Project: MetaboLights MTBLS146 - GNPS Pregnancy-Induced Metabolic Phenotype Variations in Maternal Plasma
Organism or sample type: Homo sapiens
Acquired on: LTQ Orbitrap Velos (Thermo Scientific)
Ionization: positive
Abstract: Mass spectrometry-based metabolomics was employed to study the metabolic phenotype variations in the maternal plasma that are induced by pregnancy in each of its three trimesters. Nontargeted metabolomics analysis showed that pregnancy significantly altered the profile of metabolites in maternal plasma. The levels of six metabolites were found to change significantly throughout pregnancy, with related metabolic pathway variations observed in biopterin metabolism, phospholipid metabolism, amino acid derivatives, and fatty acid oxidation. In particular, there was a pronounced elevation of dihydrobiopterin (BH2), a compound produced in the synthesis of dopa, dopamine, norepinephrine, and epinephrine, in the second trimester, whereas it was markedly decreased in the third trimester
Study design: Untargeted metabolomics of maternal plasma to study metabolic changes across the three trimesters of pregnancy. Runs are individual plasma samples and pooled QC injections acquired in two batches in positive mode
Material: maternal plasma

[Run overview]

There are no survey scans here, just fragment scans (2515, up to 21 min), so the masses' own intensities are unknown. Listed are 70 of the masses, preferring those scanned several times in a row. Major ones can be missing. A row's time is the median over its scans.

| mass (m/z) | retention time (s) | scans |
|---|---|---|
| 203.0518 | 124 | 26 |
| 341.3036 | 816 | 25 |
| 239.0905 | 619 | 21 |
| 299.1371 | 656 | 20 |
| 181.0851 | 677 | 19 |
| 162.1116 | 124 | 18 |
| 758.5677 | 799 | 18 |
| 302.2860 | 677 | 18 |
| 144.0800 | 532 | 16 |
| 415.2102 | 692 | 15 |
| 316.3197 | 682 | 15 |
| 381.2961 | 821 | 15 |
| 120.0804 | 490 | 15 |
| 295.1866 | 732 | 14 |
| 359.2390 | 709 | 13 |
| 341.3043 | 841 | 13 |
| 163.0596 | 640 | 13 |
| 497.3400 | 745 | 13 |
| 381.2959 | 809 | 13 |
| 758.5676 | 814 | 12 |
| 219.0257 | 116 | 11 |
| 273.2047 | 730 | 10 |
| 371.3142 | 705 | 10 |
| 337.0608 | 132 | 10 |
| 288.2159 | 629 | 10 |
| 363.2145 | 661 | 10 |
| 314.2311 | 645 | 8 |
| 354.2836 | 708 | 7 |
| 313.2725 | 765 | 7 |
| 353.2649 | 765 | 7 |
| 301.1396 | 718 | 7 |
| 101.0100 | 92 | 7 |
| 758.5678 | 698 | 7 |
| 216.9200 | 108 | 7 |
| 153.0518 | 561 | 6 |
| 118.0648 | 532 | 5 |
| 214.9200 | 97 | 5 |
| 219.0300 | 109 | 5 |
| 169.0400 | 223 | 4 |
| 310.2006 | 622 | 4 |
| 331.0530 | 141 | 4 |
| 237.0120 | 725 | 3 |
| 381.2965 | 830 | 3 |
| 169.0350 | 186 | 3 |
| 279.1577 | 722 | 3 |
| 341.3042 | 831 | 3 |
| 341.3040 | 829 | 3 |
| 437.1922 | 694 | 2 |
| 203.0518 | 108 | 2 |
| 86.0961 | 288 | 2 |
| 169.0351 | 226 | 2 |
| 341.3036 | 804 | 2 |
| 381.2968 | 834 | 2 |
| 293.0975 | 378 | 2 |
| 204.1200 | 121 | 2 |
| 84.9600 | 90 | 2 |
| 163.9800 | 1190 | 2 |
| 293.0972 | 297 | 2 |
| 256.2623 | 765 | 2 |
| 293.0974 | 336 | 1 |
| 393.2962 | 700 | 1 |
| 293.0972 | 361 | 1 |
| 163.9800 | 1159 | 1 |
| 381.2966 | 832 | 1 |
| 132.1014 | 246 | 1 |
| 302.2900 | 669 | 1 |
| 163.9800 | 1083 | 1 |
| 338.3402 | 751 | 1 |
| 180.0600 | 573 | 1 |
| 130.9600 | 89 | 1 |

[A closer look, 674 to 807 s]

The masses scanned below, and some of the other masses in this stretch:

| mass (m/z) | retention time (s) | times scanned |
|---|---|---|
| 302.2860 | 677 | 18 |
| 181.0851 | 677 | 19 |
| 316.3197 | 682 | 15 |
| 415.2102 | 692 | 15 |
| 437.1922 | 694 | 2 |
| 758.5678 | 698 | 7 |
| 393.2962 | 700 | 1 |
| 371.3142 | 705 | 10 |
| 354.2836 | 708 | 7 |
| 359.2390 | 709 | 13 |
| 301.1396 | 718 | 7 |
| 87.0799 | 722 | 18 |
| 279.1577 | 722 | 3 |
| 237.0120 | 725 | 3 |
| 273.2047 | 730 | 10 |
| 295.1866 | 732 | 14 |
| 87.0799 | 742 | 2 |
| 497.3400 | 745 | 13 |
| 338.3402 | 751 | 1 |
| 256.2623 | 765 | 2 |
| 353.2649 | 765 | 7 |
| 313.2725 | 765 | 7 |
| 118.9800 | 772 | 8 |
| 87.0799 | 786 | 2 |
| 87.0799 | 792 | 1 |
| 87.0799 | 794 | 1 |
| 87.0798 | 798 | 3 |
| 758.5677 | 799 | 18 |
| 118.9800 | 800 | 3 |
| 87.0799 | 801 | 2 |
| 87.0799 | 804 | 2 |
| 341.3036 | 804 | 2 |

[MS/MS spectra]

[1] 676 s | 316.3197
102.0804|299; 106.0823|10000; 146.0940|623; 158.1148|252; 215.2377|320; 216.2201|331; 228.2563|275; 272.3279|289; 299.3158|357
Tentative composition C19H42NO2+. This scan alone may not settle the call. Much of the strong signal is not assigned to this ion.

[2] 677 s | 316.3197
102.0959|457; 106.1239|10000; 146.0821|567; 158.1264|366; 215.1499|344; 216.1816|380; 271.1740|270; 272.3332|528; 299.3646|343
Tentative composition C19H42NO2+. This scan alone may not settle the call. Much of the strong signal is not assigned to this ion.

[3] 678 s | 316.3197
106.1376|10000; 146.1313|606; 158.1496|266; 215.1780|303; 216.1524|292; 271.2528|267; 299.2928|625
Tentative composition C19H42NO2+. This scan alone may not settle the call. Much of the strong signal is not assigned to this ion.

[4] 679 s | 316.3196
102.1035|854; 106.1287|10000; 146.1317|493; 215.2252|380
Tentative composition C19H42NO2+. This scan alone may not settle the call. Much of the strong signal is not assigned to this ion.

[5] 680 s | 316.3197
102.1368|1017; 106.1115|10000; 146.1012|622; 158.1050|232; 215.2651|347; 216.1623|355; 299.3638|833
Tentative composition C19H42NO2+. This scan alone may not settle the call. Much of the strong signal is not assigned to this ion.

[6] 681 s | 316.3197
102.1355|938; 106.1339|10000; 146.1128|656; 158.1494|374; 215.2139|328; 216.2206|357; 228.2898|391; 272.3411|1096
Tentative composition C19H42NO2+. This scan alone may not settle the call. Much of the strong signal is not assigned to this ion.

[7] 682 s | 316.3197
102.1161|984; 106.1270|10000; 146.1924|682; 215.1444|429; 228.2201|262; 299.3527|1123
Tentative composition C19H42NO2+. This scan alone may not settle the call. Much of the strong signal is not assigned to this ion.

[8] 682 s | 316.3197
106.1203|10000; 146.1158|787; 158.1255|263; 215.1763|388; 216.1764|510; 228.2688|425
Tentative composition C19H42NO2+. This scan alone may not settle the call. Much of the strong signal is not assigned to this ion.

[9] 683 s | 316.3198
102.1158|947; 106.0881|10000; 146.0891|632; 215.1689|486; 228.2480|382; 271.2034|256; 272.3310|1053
Tentative composition C19H42NO2+. This scan alone may not settle the call. Much of the strong signal is not assigned to this ion.

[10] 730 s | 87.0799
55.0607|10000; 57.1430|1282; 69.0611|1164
Ion formula C5H11O+; adduct and structure open. This scan alone may not settle the call. Much of the strong signal is not assigned to this ion.

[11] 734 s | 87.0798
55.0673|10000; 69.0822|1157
Tentative composition C5H11O+. This scan alone may not settle the call. Much of the strong signal is not assigned to this ion.

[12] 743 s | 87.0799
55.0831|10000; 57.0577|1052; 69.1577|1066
Tentative composition C5H11O+. This scan alone may not settle the call. Much of the strong signal is not assigned to this ion.

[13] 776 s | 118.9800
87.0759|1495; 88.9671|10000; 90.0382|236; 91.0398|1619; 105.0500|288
Reads as inorganic or metal-containing ion. This scan alone may not settle the call. (p = 0.78)

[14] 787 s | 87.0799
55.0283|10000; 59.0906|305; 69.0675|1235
Ion formula C5H11O+; adduct and structure open. This scan alone may not settle the call. Much of the strong signal is not assigned to this ion.

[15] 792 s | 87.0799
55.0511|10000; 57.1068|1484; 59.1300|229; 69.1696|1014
Ion formula C5H11O+; adduct and structure open. This scan alone may not settle the call. Much of the strong signal is not assigned to this ion.

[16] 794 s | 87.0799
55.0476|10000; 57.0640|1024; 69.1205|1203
Tentative composition C5H11O+. This scan alone may not settle the call. Much of the strong signal is not assigned to this ion.

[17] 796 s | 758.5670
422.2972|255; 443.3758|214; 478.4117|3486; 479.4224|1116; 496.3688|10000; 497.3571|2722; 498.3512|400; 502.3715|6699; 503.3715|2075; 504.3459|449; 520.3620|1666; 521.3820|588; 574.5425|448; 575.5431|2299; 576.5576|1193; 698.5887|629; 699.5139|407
Ion formula C42H81NO8P+; adduct and structure open. This scan alone may not settle the call. (p = 0.91).
Peak formulas, by exact mass:
- 479.4224 = C27H60O4P+
- 497.3571 = C25H54O7P+
- 504.3459 = C26H51NO6P+
- 575.5431 = C38H71O3+ (loss of C4H10NO5P)

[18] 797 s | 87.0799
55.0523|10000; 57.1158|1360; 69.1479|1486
Ion formula C5H11O+; adduct and structure open. This scan alone may not settle the call. Much of the strong signal is not assigned to this ion.

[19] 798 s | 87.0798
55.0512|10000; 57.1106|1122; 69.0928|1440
Tentative composition C5H11O+. This scan alone may not settle the call. Much of the strong signal is not assigned to this ion.

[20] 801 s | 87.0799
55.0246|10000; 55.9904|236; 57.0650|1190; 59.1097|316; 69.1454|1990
Tentative composition C5H11O+. This scan alone may not settle the call. Much of the strong signal is not assigned to this ion.

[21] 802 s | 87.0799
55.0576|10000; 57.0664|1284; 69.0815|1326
Tentative composition C5H11O+. This scan alone may not settle the call. Much of the strong signal is not assigned to this ion.

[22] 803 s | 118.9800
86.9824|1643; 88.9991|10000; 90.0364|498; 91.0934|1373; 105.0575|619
Reads as inorganic or metal-containing ion. This scan alone may not settle the call. (p = 0.78)

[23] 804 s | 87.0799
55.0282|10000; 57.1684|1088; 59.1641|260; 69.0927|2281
Tentative composition C5H11O+. This scan alone may not settle the call. Much of the strong signal is not assigned to this ion.

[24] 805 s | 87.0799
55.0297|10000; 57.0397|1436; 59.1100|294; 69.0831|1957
Tentative composition C5H11O+. This scan alone may not settle the call. Much of the strong signal is not assigned to this ion.

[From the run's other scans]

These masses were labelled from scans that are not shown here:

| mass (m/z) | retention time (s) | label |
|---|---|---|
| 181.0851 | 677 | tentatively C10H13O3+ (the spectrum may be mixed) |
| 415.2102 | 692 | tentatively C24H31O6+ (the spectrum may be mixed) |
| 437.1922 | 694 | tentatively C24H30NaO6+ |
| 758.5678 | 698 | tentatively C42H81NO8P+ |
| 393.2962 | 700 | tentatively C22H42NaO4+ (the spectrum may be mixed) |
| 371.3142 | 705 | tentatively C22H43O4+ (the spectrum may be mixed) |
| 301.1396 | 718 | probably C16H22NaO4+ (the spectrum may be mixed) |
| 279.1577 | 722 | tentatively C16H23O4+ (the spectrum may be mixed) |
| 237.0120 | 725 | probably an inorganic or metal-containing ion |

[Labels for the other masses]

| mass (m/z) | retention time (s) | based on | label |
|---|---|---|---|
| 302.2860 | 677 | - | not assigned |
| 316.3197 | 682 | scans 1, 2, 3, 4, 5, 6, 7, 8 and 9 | tentatively C19H42NO2+ (the spectrum may be mixed) |
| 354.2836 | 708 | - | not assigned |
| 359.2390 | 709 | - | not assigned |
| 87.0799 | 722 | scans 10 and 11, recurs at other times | probably C5H11O+ (the spectrum may be mixed) (perhaps background, or a peak's tail) |
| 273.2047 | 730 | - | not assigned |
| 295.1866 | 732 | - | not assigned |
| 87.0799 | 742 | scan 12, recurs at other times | tentatively C5H11O+ (the spectrum may be mixed) (perhaps background, or a peak's tail) |
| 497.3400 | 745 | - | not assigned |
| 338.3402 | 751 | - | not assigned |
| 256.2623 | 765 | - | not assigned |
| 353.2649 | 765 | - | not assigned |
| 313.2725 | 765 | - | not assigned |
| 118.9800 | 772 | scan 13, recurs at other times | probably an inorganic or metal-containing ion (perhaps background, or a peak's tail) |
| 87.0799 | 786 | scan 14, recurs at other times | probably C5H11O+ (the spectrum may be mixed) (perhaps background, or a peak's tail) |
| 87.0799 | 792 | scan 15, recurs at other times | probably C5H11O+ (the spectrum may be mixed) (perhaps background, or a peak's tail) |
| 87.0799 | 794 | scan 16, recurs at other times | tentatively C5H11O+ (the spectrum may be mixed) (perhaps background, or a peak's tail) |
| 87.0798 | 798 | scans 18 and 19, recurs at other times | probably C5H11O+ (the spectrum may be mixed) (perhaps background, or a peak's tail) |
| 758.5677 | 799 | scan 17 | probably C42H81NO8P+ |
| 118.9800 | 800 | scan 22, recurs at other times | probably an inorganic or metal-containing ion (perhaps background, or a peak's tail) |
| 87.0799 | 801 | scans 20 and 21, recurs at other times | tentatively C5H11O+ (the spectrum may be mixed) (perhaps background, or a peak's tail) |
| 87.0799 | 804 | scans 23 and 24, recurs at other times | tentatively C5H11O+ (the spectrum may be mixed) (perhaps background, or a peak's tail) |
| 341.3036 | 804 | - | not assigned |